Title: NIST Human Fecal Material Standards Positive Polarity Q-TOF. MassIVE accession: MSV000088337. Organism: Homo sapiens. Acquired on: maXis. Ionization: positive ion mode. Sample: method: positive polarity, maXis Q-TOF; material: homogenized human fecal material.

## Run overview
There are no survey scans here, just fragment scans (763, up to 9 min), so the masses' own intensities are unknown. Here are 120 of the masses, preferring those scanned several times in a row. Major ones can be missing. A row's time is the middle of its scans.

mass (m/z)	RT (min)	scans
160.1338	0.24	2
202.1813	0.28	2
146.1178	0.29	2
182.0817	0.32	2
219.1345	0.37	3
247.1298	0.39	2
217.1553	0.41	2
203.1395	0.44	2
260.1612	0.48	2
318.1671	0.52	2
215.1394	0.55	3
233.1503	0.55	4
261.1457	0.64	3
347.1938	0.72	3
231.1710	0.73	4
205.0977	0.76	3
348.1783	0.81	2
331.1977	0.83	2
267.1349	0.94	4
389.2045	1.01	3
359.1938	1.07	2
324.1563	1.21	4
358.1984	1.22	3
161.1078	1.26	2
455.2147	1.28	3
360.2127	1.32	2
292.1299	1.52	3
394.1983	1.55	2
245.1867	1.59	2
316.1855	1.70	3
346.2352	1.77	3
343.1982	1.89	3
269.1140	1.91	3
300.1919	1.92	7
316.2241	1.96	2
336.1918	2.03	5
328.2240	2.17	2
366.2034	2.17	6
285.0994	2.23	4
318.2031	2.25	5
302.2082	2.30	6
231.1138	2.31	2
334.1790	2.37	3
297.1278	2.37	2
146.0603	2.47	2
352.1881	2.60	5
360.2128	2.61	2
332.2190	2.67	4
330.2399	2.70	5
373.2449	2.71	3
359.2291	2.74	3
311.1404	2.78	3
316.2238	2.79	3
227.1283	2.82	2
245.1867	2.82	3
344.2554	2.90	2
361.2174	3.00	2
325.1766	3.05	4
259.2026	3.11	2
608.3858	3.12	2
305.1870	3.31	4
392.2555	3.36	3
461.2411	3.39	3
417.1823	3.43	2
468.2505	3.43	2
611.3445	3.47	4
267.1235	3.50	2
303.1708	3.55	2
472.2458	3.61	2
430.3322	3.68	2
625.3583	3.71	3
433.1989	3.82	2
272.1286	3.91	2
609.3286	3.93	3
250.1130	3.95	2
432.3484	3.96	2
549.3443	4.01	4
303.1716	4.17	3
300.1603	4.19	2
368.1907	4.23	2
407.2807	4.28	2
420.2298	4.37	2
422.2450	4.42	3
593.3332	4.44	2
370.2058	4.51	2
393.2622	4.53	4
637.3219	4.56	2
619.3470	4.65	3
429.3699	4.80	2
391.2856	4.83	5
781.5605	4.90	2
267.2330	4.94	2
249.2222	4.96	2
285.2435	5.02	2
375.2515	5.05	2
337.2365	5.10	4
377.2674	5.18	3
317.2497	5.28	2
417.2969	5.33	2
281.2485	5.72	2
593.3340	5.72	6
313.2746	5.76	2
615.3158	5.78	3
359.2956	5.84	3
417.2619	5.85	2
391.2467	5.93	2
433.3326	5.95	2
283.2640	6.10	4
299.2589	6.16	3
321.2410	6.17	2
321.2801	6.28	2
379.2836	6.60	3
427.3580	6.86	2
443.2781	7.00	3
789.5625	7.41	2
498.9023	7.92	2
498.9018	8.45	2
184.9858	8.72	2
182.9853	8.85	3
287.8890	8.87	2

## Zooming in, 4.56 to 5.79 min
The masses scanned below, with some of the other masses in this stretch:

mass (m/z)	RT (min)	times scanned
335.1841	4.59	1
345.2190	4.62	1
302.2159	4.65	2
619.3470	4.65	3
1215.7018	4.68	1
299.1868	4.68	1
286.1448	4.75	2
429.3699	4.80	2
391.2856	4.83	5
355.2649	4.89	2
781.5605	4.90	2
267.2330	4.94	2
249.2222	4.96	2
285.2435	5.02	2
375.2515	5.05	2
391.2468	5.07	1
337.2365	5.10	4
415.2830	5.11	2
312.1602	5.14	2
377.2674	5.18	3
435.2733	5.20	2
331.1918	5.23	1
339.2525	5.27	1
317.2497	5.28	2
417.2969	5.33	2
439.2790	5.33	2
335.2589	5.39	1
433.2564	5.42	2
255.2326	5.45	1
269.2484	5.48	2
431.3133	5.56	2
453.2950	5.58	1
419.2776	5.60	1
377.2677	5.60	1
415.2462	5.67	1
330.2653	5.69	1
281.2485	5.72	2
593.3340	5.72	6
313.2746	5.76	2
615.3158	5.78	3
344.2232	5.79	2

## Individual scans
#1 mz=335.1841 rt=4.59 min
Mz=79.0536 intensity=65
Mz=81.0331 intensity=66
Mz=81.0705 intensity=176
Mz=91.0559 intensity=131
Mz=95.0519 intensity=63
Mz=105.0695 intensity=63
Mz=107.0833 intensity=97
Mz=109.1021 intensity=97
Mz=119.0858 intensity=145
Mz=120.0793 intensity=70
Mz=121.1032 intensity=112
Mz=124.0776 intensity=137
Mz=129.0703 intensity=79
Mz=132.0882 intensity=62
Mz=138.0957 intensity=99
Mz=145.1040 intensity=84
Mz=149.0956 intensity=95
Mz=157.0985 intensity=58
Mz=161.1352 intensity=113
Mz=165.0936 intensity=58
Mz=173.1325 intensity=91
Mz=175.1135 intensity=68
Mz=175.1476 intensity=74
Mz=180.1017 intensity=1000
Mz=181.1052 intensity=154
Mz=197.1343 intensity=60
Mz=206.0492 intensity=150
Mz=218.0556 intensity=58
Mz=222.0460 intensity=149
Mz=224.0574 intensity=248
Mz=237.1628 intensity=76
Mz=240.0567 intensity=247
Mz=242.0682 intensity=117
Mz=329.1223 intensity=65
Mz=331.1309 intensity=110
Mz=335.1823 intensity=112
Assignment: By mass alone: 173.1325 C13H17+, 129.0703 C10H9+, 119.0858 C9H11+, 105.0695 C8H9+, 81.0705 C6H9+, 79.0536 C6H7+. Formula: undetermined. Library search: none.

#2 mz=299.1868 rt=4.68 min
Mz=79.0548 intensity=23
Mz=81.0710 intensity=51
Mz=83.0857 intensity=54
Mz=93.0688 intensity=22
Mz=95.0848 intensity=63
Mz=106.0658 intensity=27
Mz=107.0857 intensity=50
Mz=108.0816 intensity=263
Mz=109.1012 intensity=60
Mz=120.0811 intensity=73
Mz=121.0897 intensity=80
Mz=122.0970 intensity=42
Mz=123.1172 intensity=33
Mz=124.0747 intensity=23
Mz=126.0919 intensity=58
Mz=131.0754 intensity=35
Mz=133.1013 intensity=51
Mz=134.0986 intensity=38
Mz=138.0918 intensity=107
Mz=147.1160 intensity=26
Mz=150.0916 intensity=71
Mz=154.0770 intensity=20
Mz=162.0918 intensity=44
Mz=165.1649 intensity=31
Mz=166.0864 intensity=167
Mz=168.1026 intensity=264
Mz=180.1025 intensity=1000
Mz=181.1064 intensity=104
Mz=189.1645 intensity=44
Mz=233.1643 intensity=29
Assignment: By mass alone: 150.0916 C9H12NO+, 138.0918 C8H12NO+, 133.1013 C10H13+, 126.0919 C7H12NO+, 109.1012 C8H13+, 108.0816 C7H10N+, 83.0857 C6H11+. Formula: undetermined. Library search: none.

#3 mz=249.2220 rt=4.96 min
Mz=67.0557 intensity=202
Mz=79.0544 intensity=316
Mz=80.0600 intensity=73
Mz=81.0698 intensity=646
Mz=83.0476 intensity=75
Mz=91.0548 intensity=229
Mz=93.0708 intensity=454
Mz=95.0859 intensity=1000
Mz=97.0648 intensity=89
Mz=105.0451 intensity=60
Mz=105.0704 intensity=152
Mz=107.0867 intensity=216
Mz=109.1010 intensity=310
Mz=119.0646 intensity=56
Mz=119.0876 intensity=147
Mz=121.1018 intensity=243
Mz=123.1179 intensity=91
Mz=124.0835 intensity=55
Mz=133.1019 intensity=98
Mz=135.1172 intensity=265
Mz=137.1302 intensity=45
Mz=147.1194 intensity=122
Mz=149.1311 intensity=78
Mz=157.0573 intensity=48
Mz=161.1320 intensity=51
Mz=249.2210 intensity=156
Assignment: Composition C17H29O+; not identified further. Confidence 1.00.
Annotated peaks:
- m/z 249.2210 precursor
- m/z 161.1320 C12H17+ (loss of C5H12O)
- m/z 135.1172 C10H15+
- m/z 133.1019 C10H13+
- m/z 123.1179 C9H15+
- m/z 121.1018 C9H13+
- m/z 109.1010 C8H13+
- m/z 105.0704 C8H9+
- m/z 97.0648 C6H9O+
- m/z 95.0859 C7H11+
- m/z 93.0708 C7H9+
- m/z 91.0548 C7H7+
- m/z 81.0698 C6H9+
- m/z 79.0544 C6H7+

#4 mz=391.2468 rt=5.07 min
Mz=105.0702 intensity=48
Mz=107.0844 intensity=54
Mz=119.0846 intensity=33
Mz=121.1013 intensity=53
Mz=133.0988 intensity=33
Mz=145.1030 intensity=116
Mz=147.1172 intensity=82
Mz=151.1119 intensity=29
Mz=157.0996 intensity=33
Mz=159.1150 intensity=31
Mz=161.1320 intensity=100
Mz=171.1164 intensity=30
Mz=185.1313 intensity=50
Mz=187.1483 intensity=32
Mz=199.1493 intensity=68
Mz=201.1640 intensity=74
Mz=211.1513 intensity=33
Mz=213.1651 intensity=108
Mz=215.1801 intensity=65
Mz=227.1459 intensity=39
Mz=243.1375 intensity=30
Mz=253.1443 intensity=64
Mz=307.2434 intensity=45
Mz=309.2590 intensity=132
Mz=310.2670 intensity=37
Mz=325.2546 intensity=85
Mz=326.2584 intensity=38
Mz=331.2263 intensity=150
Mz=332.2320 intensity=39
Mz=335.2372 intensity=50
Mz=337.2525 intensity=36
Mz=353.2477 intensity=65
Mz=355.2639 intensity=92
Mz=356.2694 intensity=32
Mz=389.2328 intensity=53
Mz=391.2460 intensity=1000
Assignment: Ion formula probably C21H36NaO5+.

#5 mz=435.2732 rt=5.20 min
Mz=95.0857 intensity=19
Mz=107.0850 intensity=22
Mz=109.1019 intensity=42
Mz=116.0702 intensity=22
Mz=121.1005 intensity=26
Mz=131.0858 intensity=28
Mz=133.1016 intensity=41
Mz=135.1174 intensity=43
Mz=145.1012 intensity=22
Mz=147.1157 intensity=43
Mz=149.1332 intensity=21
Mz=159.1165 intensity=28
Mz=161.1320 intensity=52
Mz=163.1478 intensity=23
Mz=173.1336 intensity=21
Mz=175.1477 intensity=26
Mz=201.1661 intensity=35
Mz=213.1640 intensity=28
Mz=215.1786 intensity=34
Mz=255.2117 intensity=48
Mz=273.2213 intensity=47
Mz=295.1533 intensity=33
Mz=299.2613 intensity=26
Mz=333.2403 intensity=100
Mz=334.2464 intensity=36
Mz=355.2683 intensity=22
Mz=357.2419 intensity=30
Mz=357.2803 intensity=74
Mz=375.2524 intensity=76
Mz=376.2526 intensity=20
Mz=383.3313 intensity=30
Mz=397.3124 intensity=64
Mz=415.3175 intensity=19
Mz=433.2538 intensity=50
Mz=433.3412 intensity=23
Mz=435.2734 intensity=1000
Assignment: Ion formula probably C25H39O6+. A better scan would help confirm this. Confidence 0.61.
Annotated peaks:
- m/z 435.2734 precursor
- m/z 375.2524 C23H35O4+ (loss of C2H4O2)
- m/z 357.2803 C24H37O2+ (loss of CH2O4)
- m/z 357.2419 C23H33O3+ (loss of C2H6O3)
- m/z 295.1533 C16H23O5+
- m/z 273.2213 C19H29O+
- m/z 255.2117 C19H27+
- m/z 213.1640 C16H21+
- m/z 175.1477 C13H19+
- m/z 173.1336 C13H17+
- m/z 163.1478 C12H19+
- m/z 161.1320 C12H17+
- m/z 159.1165 C12H15+
- m/z 149.1332 C11H17+
- m/z 145.1012 C11H13+
- m/z 135.1174 C10H15+
- m/z 133.1016 C10H13+
- m/z 131.0858 C10H11+
- m/z 121.1005 C9H13+
- m/z 109.1019 C8H13+
- m/z 107.0850 C8H11+
- m/z 95.0857 C7H11+

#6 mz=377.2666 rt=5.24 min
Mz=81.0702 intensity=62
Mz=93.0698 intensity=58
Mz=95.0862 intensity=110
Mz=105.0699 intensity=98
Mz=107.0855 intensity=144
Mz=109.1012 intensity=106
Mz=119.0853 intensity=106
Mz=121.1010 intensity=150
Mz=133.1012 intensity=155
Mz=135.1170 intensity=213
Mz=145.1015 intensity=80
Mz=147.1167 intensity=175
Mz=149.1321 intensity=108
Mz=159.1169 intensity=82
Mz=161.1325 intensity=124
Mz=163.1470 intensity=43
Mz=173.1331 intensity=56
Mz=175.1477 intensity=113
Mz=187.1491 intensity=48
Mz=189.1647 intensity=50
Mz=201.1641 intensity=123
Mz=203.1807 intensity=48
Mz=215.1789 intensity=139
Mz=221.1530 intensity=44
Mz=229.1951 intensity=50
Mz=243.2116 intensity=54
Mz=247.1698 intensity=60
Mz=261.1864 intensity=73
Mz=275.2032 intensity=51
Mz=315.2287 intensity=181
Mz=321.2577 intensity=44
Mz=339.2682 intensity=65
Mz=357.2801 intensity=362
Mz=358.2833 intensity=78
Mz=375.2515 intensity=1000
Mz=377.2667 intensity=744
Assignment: By mass alone: 173.1331 C13H17+, 161.1325 C12H17+, 159.1169 C12H15+, 149.1321 C11H17+, 147.1167 C11H15+, 145.1015 C11H13+, 135.1170 C10H15+, 133.1012 C10H13+, 121.1010 C9H13+, 119.0853 C9H11+, 109.1012 C8H13+, 107.0855 C8H11+, 105.0699 C8H9+, 95.0862 C7H11+, 93.0698 C7H9+, 81.0702 C6H9+. Formula: undetermined. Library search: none.

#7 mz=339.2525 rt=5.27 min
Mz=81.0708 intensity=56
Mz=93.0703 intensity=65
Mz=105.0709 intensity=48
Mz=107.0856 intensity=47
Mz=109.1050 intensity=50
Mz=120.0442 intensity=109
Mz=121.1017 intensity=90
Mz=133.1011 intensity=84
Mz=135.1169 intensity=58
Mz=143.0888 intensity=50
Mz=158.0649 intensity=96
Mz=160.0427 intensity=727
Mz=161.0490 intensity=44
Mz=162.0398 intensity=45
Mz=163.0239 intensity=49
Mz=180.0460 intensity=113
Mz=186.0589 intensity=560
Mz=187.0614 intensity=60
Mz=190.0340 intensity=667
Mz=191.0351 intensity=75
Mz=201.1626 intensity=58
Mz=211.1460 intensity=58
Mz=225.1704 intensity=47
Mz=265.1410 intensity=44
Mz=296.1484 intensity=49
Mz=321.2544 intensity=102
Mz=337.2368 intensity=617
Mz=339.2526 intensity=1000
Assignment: Ion formula probably C20H35O4+. A better scan would help confirm this. Some main peaks are unassigned, so the spectrum may be mixed.

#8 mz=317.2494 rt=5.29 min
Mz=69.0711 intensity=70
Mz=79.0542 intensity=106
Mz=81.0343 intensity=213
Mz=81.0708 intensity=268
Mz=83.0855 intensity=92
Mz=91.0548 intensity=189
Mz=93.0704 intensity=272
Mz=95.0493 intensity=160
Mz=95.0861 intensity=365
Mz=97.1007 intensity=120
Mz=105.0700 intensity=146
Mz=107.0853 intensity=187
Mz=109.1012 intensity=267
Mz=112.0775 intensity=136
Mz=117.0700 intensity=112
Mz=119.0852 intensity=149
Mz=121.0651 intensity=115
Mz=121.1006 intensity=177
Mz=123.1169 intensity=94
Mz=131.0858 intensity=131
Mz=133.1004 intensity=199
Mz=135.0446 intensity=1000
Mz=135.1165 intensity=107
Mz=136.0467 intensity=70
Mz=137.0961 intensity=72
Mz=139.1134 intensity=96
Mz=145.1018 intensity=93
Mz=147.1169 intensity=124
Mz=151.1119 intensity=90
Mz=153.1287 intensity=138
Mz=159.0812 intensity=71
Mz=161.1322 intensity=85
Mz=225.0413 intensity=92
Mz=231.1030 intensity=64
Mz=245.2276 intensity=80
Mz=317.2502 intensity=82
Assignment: Composition C21H33O2+; not identified further. A better scan would help confirm this. Confidence 0.92.
Annotated peaks:
- m/z 317.2502 precursor
- m/z 245.2276 C18H29+ (loss of C3H4O2)
- m/z 161.1322 C12H17+
- m/z 159.0812 C11H11O+
- m/z 151.1119 C10H15O+
- m/z 147.1169 C11H15+
- m/z 145.1018 C11H13+
- m/z 137.0961 C9H13O+
- m/z 135.1165 C10H15+
- m/z 135.0446 C8H7O2+
- m/z 133.1004 C10H13+
- m/z 131.0858 C10H11+
- m/z 123.1169 C9H15+
- m/z 121.1006 C9H13+
- m/z 121.0651 C8H9O+
- m/z 119.0852 C9H11+
- m/z 117.0700 C9H9+
- m/z 109.1012 C8H13+
- m/z 107.0853 C8H11+
- m/z 105.0700 C8H9+
- m/z 97.1007 C7H13+
- m/z 95.0861 C7H11+
- m/z 95.0493 C6H7O+
- m/z 93.0704 C7H9+
- m/z 91.0548 C7H7+
- m/z 83.0855 C6H11+
- m/z 81.0708 C6H9+
- m/z 81.0343 C5H5O+
- m/z 79.0542 C6H7+

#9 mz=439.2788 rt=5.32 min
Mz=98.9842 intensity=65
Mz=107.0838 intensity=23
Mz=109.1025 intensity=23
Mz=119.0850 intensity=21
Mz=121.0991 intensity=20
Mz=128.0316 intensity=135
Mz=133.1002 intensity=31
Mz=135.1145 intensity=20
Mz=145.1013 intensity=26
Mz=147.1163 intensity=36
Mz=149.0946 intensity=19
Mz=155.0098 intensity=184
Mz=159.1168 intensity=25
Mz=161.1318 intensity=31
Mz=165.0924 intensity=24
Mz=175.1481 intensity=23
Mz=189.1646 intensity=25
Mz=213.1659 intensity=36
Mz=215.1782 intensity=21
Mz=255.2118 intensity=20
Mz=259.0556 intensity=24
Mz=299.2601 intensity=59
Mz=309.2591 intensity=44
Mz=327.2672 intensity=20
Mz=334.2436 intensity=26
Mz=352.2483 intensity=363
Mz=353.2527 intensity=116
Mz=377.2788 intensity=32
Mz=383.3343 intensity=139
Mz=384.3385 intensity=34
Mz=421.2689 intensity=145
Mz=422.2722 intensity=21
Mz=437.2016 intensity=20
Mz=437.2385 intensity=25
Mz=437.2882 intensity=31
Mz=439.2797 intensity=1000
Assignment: Likely formula C21H40N2O6 ([M+Na]+, ion C21H40N2NaO6+). Confidence 0.74.
Annotated peaks:
- m/z 439.2797 precursor
- m/z 421.2689 C21H38N2NaO5+ (loss of H2O)
- m/z 377.2788 C20H38N2NaO3+ (loss of CH2O3)
- m/z 352.2483 C20H34NO4+
- m/z 255.2118 C19H27+
- m/z 189.1646 C14H21+
- m/z 175.1481 C13H19+
- m/z 161.1318 C12H17+
- m/z 159.1168 C12H15+
- m/z 149.0946 C8H14NaO+
- m/z 147.1163 C11H15+
- m/z 145.1013 C11H13+
- m/z 128.0316 C3H7NNaO3+
- m/z 119.0850 C9H11+

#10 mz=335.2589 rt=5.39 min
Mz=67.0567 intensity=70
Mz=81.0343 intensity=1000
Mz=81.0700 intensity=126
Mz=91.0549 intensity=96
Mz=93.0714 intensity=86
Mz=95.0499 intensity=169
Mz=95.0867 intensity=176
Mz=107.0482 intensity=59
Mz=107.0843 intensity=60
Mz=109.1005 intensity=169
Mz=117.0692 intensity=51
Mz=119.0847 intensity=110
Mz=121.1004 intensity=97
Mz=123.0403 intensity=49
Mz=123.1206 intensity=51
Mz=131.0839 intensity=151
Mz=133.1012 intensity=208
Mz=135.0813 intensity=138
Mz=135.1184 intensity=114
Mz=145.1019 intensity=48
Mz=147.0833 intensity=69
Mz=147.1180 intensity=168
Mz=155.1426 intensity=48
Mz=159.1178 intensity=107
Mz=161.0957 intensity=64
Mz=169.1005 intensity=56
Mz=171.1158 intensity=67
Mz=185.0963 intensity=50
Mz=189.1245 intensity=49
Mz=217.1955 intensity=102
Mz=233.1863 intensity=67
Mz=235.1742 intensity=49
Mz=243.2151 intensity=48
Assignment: Composition C21H35O3+; not identified further. A better scan would help confirm this. Confidence 0.97.
Annotated peaks:
- m/z 217.1955 C16H25+
- m/z 169.1005 C13H13+
- m/z 161.0957 C11H13O+
- m/z 159.1178 C12H15+
- m/z 155.1426 C10H19O+
- m/z 147.1180 C11H15+
- m/z 145.1019 C11H13+
- m/z 135.0813 C9H11O+
- m/z 133.1012 C10H13+
- m/z 117.0692 C9H9+
- m/z 109.1005 C8H13+
- m/z 95.0499 C6H7O+
- m/z 91.0549 C7H7+
- m/z 81.0700 C6H9+
- m/z 81.0343 C5H5O+

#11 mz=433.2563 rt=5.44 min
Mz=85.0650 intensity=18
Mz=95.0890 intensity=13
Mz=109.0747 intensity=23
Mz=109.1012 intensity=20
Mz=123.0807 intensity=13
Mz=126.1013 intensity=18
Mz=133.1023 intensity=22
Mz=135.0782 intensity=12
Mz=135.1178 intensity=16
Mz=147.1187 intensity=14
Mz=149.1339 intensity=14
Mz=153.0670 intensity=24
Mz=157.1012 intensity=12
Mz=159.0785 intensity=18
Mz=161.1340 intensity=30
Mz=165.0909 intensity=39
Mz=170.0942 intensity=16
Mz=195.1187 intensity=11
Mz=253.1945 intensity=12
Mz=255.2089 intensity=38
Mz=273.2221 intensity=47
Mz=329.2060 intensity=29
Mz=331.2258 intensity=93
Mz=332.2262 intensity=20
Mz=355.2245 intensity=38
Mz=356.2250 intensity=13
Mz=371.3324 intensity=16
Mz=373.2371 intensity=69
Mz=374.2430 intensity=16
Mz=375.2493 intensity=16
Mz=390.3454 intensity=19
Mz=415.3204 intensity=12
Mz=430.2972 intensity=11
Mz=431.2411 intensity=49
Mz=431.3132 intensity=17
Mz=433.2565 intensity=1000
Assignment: Ion formula probably C23H38NaO6+. Confidence 0.74.
Annotated peaks:
- m/z 433.2565 precursor
- m/z 355.2245 C21H32NaO3+ (loss of C2H6O3)
- m/z 273.2221 C19H29O+
- m/z 165.0909 C10H13O2+
- m/z 159.0785 C9H12NaO+
- m/z 157.1012 C12H13+
- m/z 135.1178 C10H15+
- m/z 135.0782 C7H12NaO+
- m/z 133.1023 C10H13+
- m/z 123.0807 C8H11O+
- m/z 109.1012 C8H13+
- m/z 85.0650 C5H9O+

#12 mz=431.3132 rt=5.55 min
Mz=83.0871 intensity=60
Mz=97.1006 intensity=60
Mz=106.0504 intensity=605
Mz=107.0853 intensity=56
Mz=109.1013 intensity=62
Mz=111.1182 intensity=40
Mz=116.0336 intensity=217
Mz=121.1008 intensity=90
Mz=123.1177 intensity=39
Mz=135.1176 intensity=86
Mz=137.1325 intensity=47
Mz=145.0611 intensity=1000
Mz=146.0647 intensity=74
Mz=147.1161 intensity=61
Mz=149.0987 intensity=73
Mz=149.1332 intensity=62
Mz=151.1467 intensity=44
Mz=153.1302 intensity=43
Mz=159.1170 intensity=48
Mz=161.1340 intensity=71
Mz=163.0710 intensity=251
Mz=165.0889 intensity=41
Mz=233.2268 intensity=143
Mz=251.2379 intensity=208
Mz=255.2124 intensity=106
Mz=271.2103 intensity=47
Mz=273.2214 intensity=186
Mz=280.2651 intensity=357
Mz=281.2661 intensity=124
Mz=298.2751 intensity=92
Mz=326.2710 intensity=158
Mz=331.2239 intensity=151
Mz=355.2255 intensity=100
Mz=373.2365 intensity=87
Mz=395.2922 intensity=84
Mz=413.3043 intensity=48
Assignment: Tentatively N-3-hydroxy-13-methyl-hexadecanoyl glycyl-serine, CC(C)CCCCCCCCCCCC(O)CC(=O)NCC(=O)NC(CO)C(=O)O or a related isomer (C22H42N2O6, [M+H]+). Confidence 0.63. Likely class: Carboxylic acids and derivatives.
Annotated peaks:
- m/z 395.2922 C22H39N2O4+ (loss of 2 H2O)
- m/z 331.2239 C16H31N2O5+
- m/z 298.2751 C18H36NO2+
- m/z 280.2651 C18H34NO+
- m/z 273.2214 C19H29O+
- m/z 251.2379 C17H31O+
- m/z 233.2268 C17H29+
- m/z 163.0710 C5H11N2O4+
- m/z 159.1170 C12H15+
- m/z 149.1332 C11H17+
- m/z 147.1161 C11H15+
- m/z 145.0611 C5H9N2O3+
- m/z 137.1325 C10H17+
- m/z 135.1176 C10H15+
- m/z 121.1008 C9H13+
- m/z 116.0336 C4H6NO3+
- m/z 109.1013 C8H13+
- m/z 107.0853 C8H11+
- m/z 106.0504 C3H8NO3+
- m/z 97.1006 C7H13+

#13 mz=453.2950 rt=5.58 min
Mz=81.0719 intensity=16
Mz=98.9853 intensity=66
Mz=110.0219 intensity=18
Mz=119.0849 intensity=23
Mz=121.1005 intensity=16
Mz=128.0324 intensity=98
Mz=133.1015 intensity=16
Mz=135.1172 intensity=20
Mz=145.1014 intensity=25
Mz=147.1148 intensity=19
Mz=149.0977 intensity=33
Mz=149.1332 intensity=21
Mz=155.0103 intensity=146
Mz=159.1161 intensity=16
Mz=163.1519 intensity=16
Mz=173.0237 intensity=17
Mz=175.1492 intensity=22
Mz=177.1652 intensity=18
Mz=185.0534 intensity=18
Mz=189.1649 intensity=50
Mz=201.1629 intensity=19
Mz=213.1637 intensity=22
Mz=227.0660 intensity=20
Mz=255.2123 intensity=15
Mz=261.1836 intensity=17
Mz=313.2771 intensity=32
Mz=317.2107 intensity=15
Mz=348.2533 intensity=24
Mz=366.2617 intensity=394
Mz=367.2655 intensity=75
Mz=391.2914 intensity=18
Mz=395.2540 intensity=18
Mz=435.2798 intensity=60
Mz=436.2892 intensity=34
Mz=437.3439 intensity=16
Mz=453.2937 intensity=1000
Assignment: Comes out with scan 12, and the two masses fit one molecule, C22H42N2O6, as [M+H]+ there and [M+Na]+ here. That would make the ion C22H42N2NaO6+.
Annotated peaks:
- m/z 453.2937 precursor
- m/z 366.2617 C19H37NNaO4+ (loss of C3H5NO2)
- m/z 348.2533 C21H34NO3+
- m/z 261.1836 C15H26NaO2+
- m/z 213.1637 C16H21+
- m/z 189.1649 C14H21+
- m/z 185.0534 C5H10N2NaO4+
- m/z 175.1492 C13H19+
- m/z 159.1161 C12H15+
- m/z 149.1332 C11H17+
- m/z 145.1014 C11H13+
- m/z 135.1172 C10H15+
- m/z 133.1015 C10H13+
- m/z 128.0324 C3H7NNaO3+
- m/z 121.1005 C9H13+
- m/z 119.0849 C9H11+
- m/z 110.0219 C3H5NNaO2+

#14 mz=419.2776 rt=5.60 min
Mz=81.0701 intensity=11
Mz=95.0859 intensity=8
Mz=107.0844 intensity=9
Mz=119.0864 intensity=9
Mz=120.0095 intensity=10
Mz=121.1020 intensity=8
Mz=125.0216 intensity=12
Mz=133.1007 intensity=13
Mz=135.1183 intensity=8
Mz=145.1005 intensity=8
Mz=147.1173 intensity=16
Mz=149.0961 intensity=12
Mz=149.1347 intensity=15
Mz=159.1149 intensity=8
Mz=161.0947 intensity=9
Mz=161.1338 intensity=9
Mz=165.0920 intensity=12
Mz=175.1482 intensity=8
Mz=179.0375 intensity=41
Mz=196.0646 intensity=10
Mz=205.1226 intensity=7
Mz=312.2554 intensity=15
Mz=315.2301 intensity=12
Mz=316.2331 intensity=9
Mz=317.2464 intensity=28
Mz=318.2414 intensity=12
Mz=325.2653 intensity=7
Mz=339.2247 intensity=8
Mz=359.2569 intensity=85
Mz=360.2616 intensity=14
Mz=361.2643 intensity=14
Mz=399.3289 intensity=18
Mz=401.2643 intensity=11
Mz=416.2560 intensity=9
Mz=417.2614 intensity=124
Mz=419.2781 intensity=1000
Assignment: Composition C23H40NaO5+; not identified further. A better scan would help confirm this.

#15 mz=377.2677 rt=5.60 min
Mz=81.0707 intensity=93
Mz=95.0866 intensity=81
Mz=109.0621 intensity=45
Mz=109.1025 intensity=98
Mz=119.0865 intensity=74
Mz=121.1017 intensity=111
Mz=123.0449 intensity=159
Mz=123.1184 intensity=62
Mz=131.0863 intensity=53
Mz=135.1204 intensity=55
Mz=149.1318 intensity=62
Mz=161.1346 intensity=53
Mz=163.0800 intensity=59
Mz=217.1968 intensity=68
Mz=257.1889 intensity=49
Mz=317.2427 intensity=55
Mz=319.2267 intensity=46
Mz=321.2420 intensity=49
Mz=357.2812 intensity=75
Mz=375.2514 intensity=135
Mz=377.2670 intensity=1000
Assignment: Ion formula probably C21H38NaO4+. Confidence 0.70.
Annotated peaks:
- m/z 377.2670 precursor
- m/z 321.2420 C20H33O3+
- m/z 257.1889 C16H26NaO+
- m/z 149.1318 C11H17+
- m/z 131.0863 C10H11+
- m/z 123.0449 C7H7O2+
- m/z 121.1017 C9H13+
- m/z 119.0865 C9H11+
- m/z 109.0621 C5H10NaO+
- m/z 95.0866 C7H11+
- m/z 81.0707 C6H9+

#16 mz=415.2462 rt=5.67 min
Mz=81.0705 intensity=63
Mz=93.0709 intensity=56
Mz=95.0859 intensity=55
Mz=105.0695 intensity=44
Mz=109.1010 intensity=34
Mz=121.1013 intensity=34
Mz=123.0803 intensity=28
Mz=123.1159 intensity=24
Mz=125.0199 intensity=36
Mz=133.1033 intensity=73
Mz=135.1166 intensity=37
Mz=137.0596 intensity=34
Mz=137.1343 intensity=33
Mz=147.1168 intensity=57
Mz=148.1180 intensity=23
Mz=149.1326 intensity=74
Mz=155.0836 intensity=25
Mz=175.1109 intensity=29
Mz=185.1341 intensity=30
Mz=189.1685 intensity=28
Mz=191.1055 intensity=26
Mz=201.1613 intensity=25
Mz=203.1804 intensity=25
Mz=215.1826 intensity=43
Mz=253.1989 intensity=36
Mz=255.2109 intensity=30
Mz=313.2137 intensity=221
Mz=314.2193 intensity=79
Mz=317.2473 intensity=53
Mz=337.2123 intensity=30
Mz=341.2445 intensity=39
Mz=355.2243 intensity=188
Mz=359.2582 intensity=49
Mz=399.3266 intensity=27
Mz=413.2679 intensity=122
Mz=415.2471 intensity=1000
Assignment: Likely formula C23H36O5 ([M+Na]+, ion C23H36NaO5+). A better scan would help confirm this. Confidence 0.79.
Annotated peaks:
- m/z 415.2471 precursor
- m/z 355.2243 C21H32NaO3+ (loss of C2H4O2)
- m/z 341.2445 C21H34NaO2+ (loss of C2H2O3)
- m/z 317.2473 C21H33O2+ (loss of C2H3NaO3)
- m/z 313.2137 C19H30NaO2+
- m/z 255.2109 C19H27+
- m/z 203.1804 C15H23+
- m/z 191.1055 C10H16NaO2+
- m/z 149.1326 C11H17+
- m/z 147.1168 C11H15+
- m/z 137.0596 C8H9O2+
- m/z 135.1166 C10H15+
- m/z 123.0803 C8H11O+
- m/z 121.1013 C9H13+
- m/z 109.1010 C8H13+
- m/z 105.0695 C8H9+
- m/z 95.0859 C7H11+
- m/z 93.0709 C7H9+
- m/z 81.0705 C6H9+

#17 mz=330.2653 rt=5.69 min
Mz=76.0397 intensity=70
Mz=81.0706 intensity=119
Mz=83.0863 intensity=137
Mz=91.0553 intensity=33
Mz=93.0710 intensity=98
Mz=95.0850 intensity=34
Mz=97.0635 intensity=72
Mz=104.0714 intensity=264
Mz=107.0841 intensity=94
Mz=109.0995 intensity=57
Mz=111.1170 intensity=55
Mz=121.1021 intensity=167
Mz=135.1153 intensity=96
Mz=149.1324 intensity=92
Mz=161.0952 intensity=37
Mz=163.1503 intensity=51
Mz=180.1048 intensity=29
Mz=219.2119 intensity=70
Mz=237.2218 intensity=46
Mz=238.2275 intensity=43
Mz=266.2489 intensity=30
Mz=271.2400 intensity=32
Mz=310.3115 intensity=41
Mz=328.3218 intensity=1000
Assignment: Ion formula probably C18H36NO4+. The call may need more than this one scan. Some main peaks are unassigned, so the spectrum may be mixed.

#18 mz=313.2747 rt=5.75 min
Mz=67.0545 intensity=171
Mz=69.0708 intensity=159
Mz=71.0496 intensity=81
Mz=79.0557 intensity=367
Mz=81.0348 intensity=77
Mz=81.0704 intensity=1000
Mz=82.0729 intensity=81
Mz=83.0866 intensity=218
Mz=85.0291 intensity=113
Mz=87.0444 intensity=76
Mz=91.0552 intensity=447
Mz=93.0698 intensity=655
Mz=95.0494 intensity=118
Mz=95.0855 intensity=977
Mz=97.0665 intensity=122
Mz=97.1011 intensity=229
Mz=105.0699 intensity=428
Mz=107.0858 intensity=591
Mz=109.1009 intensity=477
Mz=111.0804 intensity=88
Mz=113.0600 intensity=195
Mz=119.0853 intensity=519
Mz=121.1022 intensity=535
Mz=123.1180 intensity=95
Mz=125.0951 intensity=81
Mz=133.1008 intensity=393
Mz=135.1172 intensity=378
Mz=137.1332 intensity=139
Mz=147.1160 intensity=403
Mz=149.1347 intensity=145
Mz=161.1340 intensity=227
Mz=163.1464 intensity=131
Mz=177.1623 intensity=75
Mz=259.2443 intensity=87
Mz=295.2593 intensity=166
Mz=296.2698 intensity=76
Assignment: Likely formula C19H36O3 ([M+H]+, ion C19H37O3+). Confidence 0.77.
Annotated peaks:
- m/z 137.1332 C10H17+
- m/z 135.1172 C10H15+
- m/z 133.1008 C10H13+
- m/z 123.1180 C9H15+
- m/z 121.1022 C9H13+
- m/z 119.0853 C9H11+
- m/z 113.0600 C6H9O2+
- m/z 111.0804 C7H11O+
- m/z 109.1009 C8H13+
- m/z 107.0858 C8H11+
- m/z 105.0699 C8H9+
- m/z 97.1011 C7H13+
- m/z 95.0855 C7H11+
- m/z 95.0494 C6H7O+
- m/z 93.0698 C7H9+
- m/z 91.0552 C7H7+
- m/z 87.0444 C4H7O2+
- m/z 85.0291 C4H5O2+
- m/z 83.0866 C6H11+
- m/z 81.0704 C6H9+
- m/z 71.0496 C4H7O+
- m/z 69.0708 C5H9+
- m/z 67.0545 C5H7+

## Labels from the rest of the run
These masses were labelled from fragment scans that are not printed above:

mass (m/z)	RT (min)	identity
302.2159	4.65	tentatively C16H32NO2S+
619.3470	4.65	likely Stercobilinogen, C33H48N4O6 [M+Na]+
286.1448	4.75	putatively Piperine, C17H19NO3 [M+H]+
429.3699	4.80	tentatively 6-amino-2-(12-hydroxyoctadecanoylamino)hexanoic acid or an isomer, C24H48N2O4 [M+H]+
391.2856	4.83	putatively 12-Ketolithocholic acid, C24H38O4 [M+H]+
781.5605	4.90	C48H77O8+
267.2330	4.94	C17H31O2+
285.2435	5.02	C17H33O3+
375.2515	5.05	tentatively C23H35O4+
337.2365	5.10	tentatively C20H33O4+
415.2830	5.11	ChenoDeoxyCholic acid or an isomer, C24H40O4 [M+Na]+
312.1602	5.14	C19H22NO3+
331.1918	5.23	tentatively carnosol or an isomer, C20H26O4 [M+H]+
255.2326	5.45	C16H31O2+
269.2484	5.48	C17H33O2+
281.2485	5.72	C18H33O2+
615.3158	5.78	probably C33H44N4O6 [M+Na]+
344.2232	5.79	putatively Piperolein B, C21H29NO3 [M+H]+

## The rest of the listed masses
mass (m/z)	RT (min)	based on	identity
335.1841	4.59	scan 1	unknown
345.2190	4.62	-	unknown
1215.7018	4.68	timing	probably [2M+Na]+ of the molecule that gives 619.3470 (likely Stercobilinogen)
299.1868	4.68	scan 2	unknown
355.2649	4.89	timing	probably [M+H-2H2O]+ of the molecule that gives 391.2856 (putatively 12-Ketolithocholic acid)
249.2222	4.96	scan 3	C17H29O+
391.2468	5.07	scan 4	tentatively C21H36NaO5+
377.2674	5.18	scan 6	unknown
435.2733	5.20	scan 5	tentatively C25H39O6+
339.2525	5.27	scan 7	tentatively C20H35O4+ (the spectrum may be mixed)
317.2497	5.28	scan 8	probably C21H33O2+
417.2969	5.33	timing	probably [M+H]+ of the molecule that gives 439.2790 (C21H40N2O6)
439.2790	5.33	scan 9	probably C21H40N2O6 [M+Na]+
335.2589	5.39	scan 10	probably C21H35O3+
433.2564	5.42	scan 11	tentatively C23H38NaO6+
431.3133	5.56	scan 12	tentatively N-3-hydroxy-13-methyl-hexadecanoyl glycyl-serine or an isomer, C22H42N2O6 [M+H]+
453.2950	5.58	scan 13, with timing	probably [M+Na]+ of the molecule that gives 431.3133 (C22H42N2O6)
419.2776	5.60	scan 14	probably C23H40NaO5+
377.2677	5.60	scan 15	tentatively C21H38NaO4+
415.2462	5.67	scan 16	probably C23H36O5 [M+Na]+
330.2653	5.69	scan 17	tentatively C18H36NO4+ (the spectrum may be mixed)
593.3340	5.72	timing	probably [M+H]+ of the molecule that gives 615.3158 (C33H44N4O6)
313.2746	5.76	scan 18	probably C19H36O3 [M+H]+

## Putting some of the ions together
- At 4.65 min, 2 masses probably come from one molecule, likely Stercobilinogen (C33H48N4O6): 619.3470 [M+Na]+ and 1215.7018 [2M+Na]+.
- At 4.83 min, 2 masses probably come from one molecule, putatively 12-Ketolithocholic acid (C24H38O4): 391.2856 [M+H]+ and 355.2649 [M+H-2H2O]+.
- At 5.33 min, 2 masses probably come from one molecule, C21H40N2O6: 439.2790 [M+Na]+ and 417.2969 [M+H]+.
- At 5.56 min, 2 masses probably come from one molecule, tentatively N-3-hydroxy-13-methyl-hexadecanoyl glycyl-serine or an isomer (C22H42N2O6): 431.3133 [M+H]+ and 453.2950 [M+Na]+.
- At 5.78 min, 2 masses probably come from one molecule, C33H44N4O6: 615.3158 [M+Na]+ and 593.3340 [M+H]+.